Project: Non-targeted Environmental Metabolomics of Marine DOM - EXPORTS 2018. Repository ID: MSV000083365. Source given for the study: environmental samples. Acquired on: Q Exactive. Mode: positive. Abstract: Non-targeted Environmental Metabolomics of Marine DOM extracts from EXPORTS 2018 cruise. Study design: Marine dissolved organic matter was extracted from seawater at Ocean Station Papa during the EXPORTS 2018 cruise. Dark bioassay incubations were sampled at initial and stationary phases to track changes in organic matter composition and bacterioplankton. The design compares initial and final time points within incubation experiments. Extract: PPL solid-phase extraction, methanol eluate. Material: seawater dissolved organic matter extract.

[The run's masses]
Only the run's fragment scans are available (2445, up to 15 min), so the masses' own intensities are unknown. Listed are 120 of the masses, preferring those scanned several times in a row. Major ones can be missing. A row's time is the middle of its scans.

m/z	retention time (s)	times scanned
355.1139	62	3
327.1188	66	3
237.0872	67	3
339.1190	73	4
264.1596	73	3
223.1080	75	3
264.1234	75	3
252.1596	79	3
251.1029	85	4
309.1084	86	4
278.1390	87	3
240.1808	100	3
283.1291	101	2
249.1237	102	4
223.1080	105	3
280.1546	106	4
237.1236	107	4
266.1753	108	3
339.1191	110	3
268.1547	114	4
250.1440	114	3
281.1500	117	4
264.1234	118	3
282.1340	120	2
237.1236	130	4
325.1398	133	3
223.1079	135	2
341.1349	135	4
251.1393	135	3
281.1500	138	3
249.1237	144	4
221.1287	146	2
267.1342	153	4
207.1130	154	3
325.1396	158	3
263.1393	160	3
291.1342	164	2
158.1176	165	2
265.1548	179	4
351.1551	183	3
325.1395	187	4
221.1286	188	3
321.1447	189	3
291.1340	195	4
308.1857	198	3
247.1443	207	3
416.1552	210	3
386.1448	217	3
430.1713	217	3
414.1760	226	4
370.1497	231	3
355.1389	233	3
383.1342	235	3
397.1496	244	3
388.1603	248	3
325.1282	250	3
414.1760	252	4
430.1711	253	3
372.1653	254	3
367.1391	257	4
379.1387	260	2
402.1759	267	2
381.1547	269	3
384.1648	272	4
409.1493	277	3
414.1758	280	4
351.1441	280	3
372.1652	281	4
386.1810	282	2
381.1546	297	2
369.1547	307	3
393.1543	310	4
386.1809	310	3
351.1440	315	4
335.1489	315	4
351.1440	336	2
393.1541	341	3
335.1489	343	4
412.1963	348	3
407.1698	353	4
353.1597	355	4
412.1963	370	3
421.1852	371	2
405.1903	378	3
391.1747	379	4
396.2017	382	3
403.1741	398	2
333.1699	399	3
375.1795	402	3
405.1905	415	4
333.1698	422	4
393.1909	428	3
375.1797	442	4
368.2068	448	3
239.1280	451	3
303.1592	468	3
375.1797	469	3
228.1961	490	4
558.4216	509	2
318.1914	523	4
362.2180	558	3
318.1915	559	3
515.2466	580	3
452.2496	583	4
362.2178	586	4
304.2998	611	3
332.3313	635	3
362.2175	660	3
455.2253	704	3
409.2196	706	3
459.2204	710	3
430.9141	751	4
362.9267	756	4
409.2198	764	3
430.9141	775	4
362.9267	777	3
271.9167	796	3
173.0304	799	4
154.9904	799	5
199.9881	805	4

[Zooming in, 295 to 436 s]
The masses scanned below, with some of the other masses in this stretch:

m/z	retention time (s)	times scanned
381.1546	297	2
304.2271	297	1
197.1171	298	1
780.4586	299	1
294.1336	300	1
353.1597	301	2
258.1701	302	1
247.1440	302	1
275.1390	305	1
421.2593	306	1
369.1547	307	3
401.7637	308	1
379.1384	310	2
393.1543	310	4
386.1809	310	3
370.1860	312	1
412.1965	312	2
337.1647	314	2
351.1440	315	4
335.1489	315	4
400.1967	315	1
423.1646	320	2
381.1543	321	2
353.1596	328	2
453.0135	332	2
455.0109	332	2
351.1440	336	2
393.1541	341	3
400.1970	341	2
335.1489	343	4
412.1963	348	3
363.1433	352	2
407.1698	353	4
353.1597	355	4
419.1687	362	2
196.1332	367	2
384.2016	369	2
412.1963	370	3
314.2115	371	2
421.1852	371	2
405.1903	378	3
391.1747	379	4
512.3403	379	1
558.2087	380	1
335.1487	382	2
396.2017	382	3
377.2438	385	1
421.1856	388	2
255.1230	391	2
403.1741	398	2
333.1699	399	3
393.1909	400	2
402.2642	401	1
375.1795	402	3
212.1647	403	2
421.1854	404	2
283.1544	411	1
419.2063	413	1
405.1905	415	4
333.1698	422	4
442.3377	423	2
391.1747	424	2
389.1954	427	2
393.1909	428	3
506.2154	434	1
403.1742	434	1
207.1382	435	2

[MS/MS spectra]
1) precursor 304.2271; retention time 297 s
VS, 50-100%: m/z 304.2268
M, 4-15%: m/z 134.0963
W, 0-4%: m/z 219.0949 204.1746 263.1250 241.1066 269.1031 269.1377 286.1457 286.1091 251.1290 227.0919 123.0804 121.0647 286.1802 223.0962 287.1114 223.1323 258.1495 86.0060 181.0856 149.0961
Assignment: Best ion formula, uncertain: C19H30NO2+.

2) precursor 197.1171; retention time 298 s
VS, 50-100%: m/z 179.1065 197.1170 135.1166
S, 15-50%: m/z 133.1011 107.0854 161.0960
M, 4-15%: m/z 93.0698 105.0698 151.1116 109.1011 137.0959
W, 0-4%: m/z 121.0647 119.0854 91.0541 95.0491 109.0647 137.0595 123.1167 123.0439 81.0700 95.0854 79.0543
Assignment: C11H16O3, seen as [M+H]+. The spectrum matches Loliolide, CC1(C)CC(O)CC2(C)OC(=O)C=C12 (MSI level 2). Compound class: Organoheterocyclic compounds / Benzofurans.
Assigned peaks:
- 197.1170 C11H17O3+ (precursor)
- 179.1065 C11H15O2+
- 161.0960 C11H13O+
- 151.1116 C10H15O+
- 137.0959 C9H13O+
- 137.0595 C8H9O2+
- 135.1166 C10H15+
- 133.1011 C10H13+
- 123.1167 C9H15+
- 123.0439 C7H7O2+
- 121.0647 C8H9O+
- 119.0854 C9H11+
- 109.1011 C8H13+
- 109.0647 C7H9O+
- 107.0854 C8H11+
- 105.0698 C8H9+
- 95.0854 C7H11+
- 95.0491 C6H7O+
- 93.0698 C7H9+
- 91.0541 C7H7+
- 81.0700 C6H9+
- 79.0543 C6H7+

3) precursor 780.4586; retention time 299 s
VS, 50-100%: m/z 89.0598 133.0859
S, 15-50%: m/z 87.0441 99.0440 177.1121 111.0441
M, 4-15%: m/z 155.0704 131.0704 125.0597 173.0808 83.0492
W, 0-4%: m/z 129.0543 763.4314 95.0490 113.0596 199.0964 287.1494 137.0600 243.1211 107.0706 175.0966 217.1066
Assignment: By mass alone: 155.0704 C8H11O3+, 133.0859 C6H13O3+, 131.0704 C6H11O3+, 125.0597 C7H9O2+, 111.0441 C6H7O2+, 99.0440 C5H7O2+, 89.0598 C4H9O2+, 87.0441 C4H7O2+, 83.0492 C5H7O+. Possible markers: 133.0859 (polyethylene glycol unit), 89.0598 (polyethylene glycol unit). No confident formula. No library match.

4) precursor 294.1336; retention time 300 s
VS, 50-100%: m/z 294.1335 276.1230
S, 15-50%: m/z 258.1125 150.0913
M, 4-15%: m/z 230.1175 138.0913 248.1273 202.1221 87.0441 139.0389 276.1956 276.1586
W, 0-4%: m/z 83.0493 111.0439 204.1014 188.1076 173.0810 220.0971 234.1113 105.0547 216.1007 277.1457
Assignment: Likely formula C15H19NO5 ([M+H]+, ion C15H20NO5+).
Assigned peaks:
- 294.1335 C15H20NO5+ (precursor)
- 276.1230 C15H18NO4+
- 258.1125 C15H16NO3+
- 248.1273 C14H18NO3+
- 230.1175 C14H16NO2+
- 202.1221 C13H16NO+
- 150.0913 C9H12NO+
- 139.0389 C7H7O3+
- 138.0913 C8H12NO+
- 87.0441 C4H7O2+

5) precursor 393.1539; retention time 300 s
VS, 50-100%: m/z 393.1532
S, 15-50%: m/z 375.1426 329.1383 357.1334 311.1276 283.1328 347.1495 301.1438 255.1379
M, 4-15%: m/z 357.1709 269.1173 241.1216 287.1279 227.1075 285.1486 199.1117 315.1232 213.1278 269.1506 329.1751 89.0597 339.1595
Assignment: The ion is C20H25O8+.
Assigned peaks:
- 393.1532 C20H25O8+ (precursor)
- 375.1426 C20H23O7+
- 357.1334 C20H21O6+
- 347.1495 C19H23O6+
- 329.1383 C19H21O5+
- 315.1232 C18H19O5+
- 311.1276 C19H19O4+
- 301.1438 C18H21O4+
- 287.1279 C17H19O4+
- 285.1486 C18H21O3+
- 283.1328 C18H19O3+
- 269.1173 C17H17O3+
- 255.1379 C17H19O2+
- 241.1216 C16H17O2+
- 227.1075 C15H15O2+
- 213.1278 C15H17O+
- 199.1117 C14H15O+
- 89.0597 C4H9O2+

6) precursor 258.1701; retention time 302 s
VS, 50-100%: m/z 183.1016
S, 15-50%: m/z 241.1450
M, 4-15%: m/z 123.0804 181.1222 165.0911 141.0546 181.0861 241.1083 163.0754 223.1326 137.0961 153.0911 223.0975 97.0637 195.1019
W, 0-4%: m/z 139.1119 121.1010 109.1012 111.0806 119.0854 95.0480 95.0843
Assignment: Likely formula C13H20O4 ([M+NH4]+, ion C13H24NO4+).
Possible structures for C13H20O4 [M+NH4]+ (probability):
- CC(=O)CC1CCC2OC3CC2(COC3C)O1 27%
- C=CCC1(C)OC(=O)C2OC(C)(C)OC2C1C 3%
- not listed 70%
Assigned peaks:
- 223.1326 C13H19O3+
- 195.1019 C11H15O3+
- 183.1016 C10H15O3+
- 181.1222 C11H17O2+
- 181.0861 C10H13O3+
- 165.0911 C10H13O2+
- 163.0754 C10H11O2+
- 153.0911 C9H13O2+
- 141.0546 C7H9O3+
- 137.0961 C9H13O+

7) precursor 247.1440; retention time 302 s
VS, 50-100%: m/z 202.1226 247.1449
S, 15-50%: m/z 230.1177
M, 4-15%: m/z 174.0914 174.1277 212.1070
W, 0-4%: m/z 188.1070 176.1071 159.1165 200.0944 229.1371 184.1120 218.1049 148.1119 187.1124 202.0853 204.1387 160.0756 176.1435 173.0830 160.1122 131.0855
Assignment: The ion is C14H19N2O2+.
Assigned peaks:
- 247.1449 C14H19N2O2+ (precursor)
- 230.1177 C14H16NO2+
- 212.1070 C14H14NO+
- 202.1226 C13H16NO+
- 174.1277 C12H16N+
- 174.0914 C11H12NO+

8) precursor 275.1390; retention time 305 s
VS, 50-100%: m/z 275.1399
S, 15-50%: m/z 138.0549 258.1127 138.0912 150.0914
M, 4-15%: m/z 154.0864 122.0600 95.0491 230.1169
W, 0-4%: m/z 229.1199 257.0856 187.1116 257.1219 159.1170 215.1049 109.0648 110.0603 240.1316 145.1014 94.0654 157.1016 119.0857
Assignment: The ion is C15H19N2O3+.
Assigned peaks:
- 275.1399 C15H19N2O3+ (precursor)
- 258.1127 C15H16NO3+
- 230.1169 C14H16NO2+
- 187.1116 C13H15O+
- 159.1170 C12H15+
- 157.1016 C12H13+
- 154.0864 C8H12NO2+
- 150.0914 C9H12NO+
- 145.1014 C11H13+
- 138.0912 C8H12NO+
- 138.0549 C7H8NO2+
- 122.0600 C7H8NO+
- 119.0857 C9H11+
- 110.0603 C6H8NO+
- 109.0648 C7H9O+
- 95.0491 C6H7O+
- 94.0654 C6H8N+

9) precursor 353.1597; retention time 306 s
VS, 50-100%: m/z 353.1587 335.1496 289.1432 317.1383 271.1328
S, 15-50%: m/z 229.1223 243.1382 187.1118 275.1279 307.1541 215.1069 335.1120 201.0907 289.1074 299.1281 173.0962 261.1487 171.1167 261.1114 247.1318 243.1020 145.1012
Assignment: Likely formula C18H24O7 ([M+H]+, ion C18H25O7+).
Assigned peaks:
- 353.1587 C18H25O7+ (precursor)
- 335.1496 C18H23O6+
- 317.1383 C18H21O5+
- 307.1541 C17H23O5+
- 299.1281 C18H19O4+
- 289.1432 C17H21O4+
- 289.1074 C16H17O5+
- 275.1279 C16H19O4+
- 271.1328 C17H19O3+
- 261.1487 C16H21O3+
- 261.1114 C15H17O4+
- 243.1382 C16H19O2+
- 243.1020 C15H15O3+
- 229.1223 C15H17O2+
- 215.1069 C14H15O2+
- 201.0907 C13H13O2+
- 187.1118 C13H15O+
- 173.0962 C12H13O+
- 171.1167 C13H15+
- 145.1012 C11H13+

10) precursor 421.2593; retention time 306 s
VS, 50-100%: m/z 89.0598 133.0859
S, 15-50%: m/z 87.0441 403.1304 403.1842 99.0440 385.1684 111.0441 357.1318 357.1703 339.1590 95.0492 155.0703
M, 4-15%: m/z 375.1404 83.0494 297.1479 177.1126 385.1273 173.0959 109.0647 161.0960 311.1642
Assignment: Best ion formula, uncertain: C24H37O6+.
Assigned peaks:
- 173.0959 C12H13O+
- 161.0960 C11H13O+
- 155.0703 C8H11O3+
- 111.0441 C6H7O2+
- 109.0647 C7H9O+
- 99.0440 C5H7O2+
- 95.0492 C6H7O+
- 87.0441 C4H7O2+
- 83.0494 C5H7O+

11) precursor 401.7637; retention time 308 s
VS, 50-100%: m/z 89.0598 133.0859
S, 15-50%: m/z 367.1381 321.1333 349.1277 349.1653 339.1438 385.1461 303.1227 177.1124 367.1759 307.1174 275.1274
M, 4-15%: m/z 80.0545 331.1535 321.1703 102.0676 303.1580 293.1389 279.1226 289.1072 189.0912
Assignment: By mass alone: 133.0859 C6H13O3+, 89.0598 C4H9O2+. Possible markers: 133.0859 (polyethylene glycol unit), 89.0598 (polyethylene glycol unit). No confident formula. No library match.

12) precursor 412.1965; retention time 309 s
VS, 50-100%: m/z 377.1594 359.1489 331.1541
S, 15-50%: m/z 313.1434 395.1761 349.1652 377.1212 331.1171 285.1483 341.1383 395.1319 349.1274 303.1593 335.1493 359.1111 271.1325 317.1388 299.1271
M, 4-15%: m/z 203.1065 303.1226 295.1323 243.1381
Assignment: Likely formula C20H26O8 ([M+NH4]+, ion C20H30NO8+).
Assigned peaks:
- 377.1594 C20H25O7+
- 359.1489 C20H23O6+
- 349.1652 C19H25O6+
- 349.1274 C18H21O7+
- 341.1383 C20H21O5+
- 335.1493 C18H23O6+
- 331.1541 C19H23O5+
- 331.1171 C18H19O6+
- 317.1388 C18H21O5+
- 313.1434 C19H21O4+
- 303.1593 C18H23O4+
- 303.1226 C17H19O5+
- 299.1271 C18H19O4+
- 295.1323 C19H19O3+
- 285.1483 C18H21O3+
- 271.1325 C17H19O3+
- 243.1381 C16H19O2+
- 203.1065 C13H15O2+

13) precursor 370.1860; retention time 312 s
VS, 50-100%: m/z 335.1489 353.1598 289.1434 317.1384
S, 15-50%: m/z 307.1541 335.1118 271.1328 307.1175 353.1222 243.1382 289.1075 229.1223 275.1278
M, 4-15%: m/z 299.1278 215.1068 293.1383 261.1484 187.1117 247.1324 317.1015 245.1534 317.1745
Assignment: Likely formula C18H24O7 ([M+NH4]+, ion C18H28NO7+).
Assigned peaks:
- 353.1598 C18H25O7+
- 335.1489 C18H23O6+
- 317.1384 C18H21O5+
- 307.1541 C17H23O5+
- 307.1175 C16H19O6+
- 299.1278 C18H19O4+
- 293.1383 C16H21O5+
- 289.1434 C17H21O4+
- 289.1075 C16H17O5+
- 275.1278 C16H19O4+
- 271.1328 C17H19O3+
- 261.1484 C16H21O3+
- 247.1324 C15H19O3+
- 245.1534 C16H21O2+
- 243.1382 C16H19O2+
- 229.1223 C15H17O2+
- 187.1117 C13H15O+

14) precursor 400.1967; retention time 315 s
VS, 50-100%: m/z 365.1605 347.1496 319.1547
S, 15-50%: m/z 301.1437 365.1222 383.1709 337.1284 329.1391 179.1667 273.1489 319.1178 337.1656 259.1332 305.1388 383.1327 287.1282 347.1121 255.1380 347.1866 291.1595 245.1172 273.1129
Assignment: The ion is C19H30NO8+.
Assigned peaks:
- 383.1709 C19H27O8+
- 365.1605 C19H25O7+
- 347.1496 C19H23O6+
- 337.1656 C18H25O6+
- 337.1284 C17H21O7+
- 329.1391 C19H21O5+
- 319.1547 C18H23O5+
- 319.1178 C17H19O6+
- 305.1388 C17H21O5+
- 301.1437 C18H21O4+
- 291.1595 C17H23O4+
- 287.1282 C17H19O4+
- 273.1489 C17H21O3+
- 273.1129 C16H17O4+
- 259.1332 C16H19O3+
- 255.1380 C17H19O2+

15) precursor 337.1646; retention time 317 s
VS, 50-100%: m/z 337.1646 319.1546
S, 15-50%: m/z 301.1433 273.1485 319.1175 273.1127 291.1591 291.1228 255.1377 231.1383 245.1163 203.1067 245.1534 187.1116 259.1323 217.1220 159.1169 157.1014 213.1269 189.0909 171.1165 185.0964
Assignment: The ion is C18H25O6+.
Assigned peaks:
- 337.1646 C18H25O6+ (precursor)
- 319.1546 C18H23O5+
- 301.1433 C18H21O4+
- 291.1591 C17H23O4+
- 291.1228 C16H19O5+
- 273.1485 C17H21O3+
- 273.1127 C16H17O4+
- 259.1323 C16H19O3+
- 255.1377 C17H19O2+
- 245.1534 C16H21O2+
- 231.1383 C15H19O2+
- 217.1220 C14H17O2+
- 213.1269 C15H17O+
- 203.1067 C13H15O2+
- 189.0909 C12H13O2+
- 187.1116 C13H15O+
- 185.0964 C13H13O+
- 171.1165 C13H15+
- 159.1169 C12H15+
- 157.1014 C12H13+

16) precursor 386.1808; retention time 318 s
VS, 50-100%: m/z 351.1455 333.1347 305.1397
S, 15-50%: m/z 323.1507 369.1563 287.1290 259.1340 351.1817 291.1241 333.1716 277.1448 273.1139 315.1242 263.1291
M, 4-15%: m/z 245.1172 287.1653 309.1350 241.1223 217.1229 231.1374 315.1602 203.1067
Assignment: Likely formula C18H24O8 ([M+NH4]+, ion C18H28NO8+).

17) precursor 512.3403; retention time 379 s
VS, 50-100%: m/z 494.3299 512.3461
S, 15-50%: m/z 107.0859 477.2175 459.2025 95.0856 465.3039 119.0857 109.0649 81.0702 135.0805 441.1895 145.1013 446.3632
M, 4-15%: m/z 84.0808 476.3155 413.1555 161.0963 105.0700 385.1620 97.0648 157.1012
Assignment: Mass differences fit H2O to 494.3299. Formula candidates: C28H50NO5S+, score 0.76. Top candidate: [M+H]+ of C28H49NO5S. Under C28H50NO5S+: assigned ions: 494.3299 C28H48NO4S+, 465.3039 C27H45O4S+, 446.3632 C28H48NO3+, 161.0963 C11H13O+, 157.1012 C12H13+, 145.1013 C11H13+, 135.0805 C9H11O+, 119.0857 C9H11+, 109.0649 C7H9O+, 107.0859 C8H11+, 105.0700 C8H9+, 97.0648 C6H9O+, 95.0856 C7H11+, 84.0808 C5H10N+, 81.0702 C6H9+. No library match.

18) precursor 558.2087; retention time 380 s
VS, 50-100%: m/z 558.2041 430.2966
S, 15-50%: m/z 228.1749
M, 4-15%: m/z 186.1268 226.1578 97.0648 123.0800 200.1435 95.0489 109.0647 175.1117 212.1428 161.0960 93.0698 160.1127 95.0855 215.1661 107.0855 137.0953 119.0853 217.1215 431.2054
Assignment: By mass alone: 160.1127 C11H14N+, 119.0853 C9H11+, 109.0647 C7H9O+, 107.0855 C8H11+, 97.0648 C6H9O+, 95.0855 C7H11+, 95.0489 C6H7O+, 93.0698 C7H9+. No confident formula. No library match.

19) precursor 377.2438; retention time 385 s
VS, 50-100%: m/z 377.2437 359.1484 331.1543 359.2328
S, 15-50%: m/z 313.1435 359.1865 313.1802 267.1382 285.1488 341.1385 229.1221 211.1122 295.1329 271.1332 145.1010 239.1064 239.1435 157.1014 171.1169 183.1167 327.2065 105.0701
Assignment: Mass differences fit H2O to 359.2328. By mass alone: 171.1169 C13H15+, 157.1014 C12H13+, 145.1010 C11H13+, 105.0701 C8H9+. No confident formula. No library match.

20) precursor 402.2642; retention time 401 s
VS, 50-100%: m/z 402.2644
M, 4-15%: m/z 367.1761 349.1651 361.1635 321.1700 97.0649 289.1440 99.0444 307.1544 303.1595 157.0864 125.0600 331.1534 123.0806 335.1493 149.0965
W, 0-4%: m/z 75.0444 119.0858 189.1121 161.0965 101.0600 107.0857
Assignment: By mass alone: 157.0864 C8H13O3+, 149.0965 C10H13O+, 125.0600 C7H9O2+, 119.0858 C9H11+, 107.0857 C8H11+, 101.0600 C5H9O2+, 99.0444 C5H7O2+, 97.0649 C6H9O+, 75.0444 C3H7O2+. No confident formula. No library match.

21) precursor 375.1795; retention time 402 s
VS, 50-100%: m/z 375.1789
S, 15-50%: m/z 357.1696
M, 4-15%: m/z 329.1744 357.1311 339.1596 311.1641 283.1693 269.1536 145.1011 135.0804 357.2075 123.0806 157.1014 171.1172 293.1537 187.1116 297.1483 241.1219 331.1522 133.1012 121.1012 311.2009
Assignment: The ion is C21H27O6+. A better scan would help confirm this.
Assigned peaks:
- 375.1789 C21H27O6+ (precursor)
- 357.1696 C21H25O5+
- 339.1596 C21H23O4+
- 329.1744 C20H25O4+
- 311.1641 C20H23O3+
- 297.1483 C19H21O3+
- 293.1537 C20H21O2+
- 283.1693 C19H23O2+
- 269.1536 C18H21O2+
- 241.1219 C16H17O2+
- 187.1116 C13H15O+
- 171.1172 C13H15+
- 157.1014 C12H13+
- 145.1011 C11H13+
- 135.0804 C9H11O+
- 133.1012 C10H13+
- 121.1012 C9H13+

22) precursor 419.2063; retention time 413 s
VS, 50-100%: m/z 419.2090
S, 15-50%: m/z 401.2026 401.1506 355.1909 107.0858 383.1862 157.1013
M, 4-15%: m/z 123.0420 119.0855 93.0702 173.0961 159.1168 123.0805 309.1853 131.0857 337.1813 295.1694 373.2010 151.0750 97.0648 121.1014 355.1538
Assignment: The ion is C23H31O7+.
Assigned peaks:
- 419.2090 C23H31O7+ (precursor)
- 383.1862 C23H27O5+
- 373.2010 C22H29O5+
- 355.1909 C22H27O4+
- 355.1538 C21H23O5+
- 337.1813 C22H25O3+
- 309.1853 C21H25O2+
- 295.1694 C20H23O2+
- 173.0961 C12H13O+
- 159.1168 C12H15+
- 157.1013 C12H13+
- 151.0750 C9H11O2+
- 131.0857 C10H11+
- 121.1014 C9H13+
- 119.0855 C9H11+
- 107.0858 C8H11+
- 97.0648 C6H9O+
- 93.0702 C7H9+

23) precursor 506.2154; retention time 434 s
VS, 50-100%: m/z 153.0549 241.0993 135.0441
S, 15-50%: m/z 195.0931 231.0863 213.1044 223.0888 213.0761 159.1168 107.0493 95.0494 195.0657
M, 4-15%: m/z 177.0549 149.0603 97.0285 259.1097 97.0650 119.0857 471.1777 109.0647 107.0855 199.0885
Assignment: By mass alone: 159.1168 C12H15+, 153.0549 C8H9O3+, 119.0857 C9H11+, 109.0647 C7H9O+, 107.0855 C8H11+, 107.0493 C7H7O+, 97.0650 C6H9O+, 97.0285 C5H5O2+, 95.0494 C6H7O+. Formula candidates: C22H37NO10P+, score 0.44. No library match.

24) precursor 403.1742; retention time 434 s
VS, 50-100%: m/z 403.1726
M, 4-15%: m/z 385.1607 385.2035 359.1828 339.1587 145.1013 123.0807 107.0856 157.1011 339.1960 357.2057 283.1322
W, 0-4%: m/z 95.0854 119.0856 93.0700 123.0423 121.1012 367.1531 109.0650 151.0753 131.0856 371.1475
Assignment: Best ion formula, uncertain: C20H28NaO7+. A better scan would help confirm this.
Assigned peaks:
- 403.1726 C20H28NaO7+ (precursor)
- 371.1475 C19H24NaO6+
- 359.1828 C19H28NaO5+
- 283.1322 C18H19O3+
- 157.1011 C12H13+
- 151.0753 C9H11O2+
- 145.1013 C11H13+
- 131.0856 C10H11+
- 123.0423 C5H8NaO2+
- 121.1012 C9H13+
- 119.0856 C9H11+
- 109.0650 C7H9O+
- 107.0856 C8H11+
- 95.0854 C7H11+
- 93.0700 C7H9+

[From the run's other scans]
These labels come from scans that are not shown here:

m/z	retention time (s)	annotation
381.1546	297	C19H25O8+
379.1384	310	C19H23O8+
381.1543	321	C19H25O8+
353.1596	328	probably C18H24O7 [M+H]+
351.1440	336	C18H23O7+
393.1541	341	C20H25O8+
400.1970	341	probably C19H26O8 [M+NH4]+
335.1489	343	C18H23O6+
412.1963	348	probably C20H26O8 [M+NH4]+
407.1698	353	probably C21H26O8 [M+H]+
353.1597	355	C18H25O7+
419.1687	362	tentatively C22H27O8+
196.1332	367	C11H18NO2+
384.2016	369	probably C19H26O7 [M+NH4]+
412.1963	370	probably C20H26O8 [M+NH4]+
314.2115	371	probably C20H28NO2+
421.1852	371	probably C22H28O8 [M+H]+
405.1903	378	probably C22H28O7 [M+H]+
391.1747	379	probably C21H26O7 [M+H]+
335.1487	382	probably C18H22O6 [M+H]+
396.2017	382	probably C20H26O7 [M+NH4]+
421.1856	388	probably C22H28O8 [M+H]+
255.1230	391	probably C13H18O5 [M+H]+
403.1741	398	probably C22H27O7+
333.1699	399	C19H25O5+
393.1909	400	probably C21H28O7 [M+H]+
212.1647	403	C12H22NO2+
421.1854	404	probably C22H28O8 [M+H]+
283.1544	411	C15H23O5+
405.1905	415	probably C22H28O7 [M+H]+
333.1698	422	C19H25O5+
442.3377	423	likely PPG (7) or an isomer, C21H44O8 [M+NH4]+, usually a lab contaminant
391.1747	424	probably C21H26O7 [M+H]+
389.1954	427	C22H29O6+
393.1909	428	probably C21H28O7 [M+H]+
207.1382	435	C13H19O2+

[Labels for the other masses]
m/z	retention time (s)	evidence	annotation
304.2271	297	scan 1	tentatively C19H30NO2+
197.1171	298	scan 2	putatively Loliolide, C11H16O3 [M+H]+
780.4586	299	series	likely an ethoxylated polymer, one of a series 44.026 Da apart in neutral mass
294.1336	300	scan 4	probably C15H19NO5 [M+H]+
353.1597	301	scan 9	probably C18H24O7 [M+H]+
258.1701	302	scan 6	probably C13H20O4 [M+NH4]+
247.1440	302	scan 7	C14H19N2O2+
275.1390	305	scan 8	C15H19N2O3+
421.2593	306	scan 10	tentatively C24H37O6+
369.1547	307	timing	probably [M+H]+ of the molecule that gives 386.1809 (C18H24O8)
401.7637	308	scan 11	not assigned
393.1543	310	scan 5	C20H25O8+
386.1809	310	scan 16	probably C18H24O8 [M+NH4]+
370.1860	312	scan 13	probably C18H24O7 [M+NH4]+
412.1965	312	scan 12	probably C20H26O8 [M+NH4]+
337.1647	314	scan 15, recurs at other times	C18H25O6+ (perhaps background, or a peak's tail)
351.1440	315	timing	probably [M+H-H2O]+ of the molecule that gives 386.1809 (C18H24O8)
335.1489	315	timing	probably [M+H-H2O]+ of the molecule that gives 370.1860 (C18H24O7)
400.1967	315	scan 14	C19H30NO8+
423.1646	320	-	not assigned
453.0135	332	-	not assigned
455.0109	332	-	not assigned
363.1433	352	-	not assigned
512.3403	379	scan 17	not assigned
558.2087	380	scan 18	not assigned
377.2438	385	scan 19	not assigned
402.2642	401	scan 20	not assigned
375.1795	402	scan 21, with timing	probably [M+H-H2O]+ of the molecule that gives 393.1909 (C21H28O7)
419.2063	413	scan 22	C23H31O7+
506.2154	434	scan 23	not assigned
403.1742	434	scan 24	tentatively C20H28NaO7+

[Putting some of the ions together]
- At 310 s, 3 masses probably come from one molecule, C18H24O8: 386.1809 [M+NH4]+, 369.1547 [M+H]+ and 351.1440 [M+H-H2O]+.
- At 312 s, 2 masses probably come from one molecule, C18H24O7: 370.1860 [M+NH4]+ and 335.1489 [M+H-H2O]+.
- At 400 s, 2 masses probably come from one molecule, C21H28O7: 393.1909 [M+H]+ and 375.1795 [M+H-H2O]+.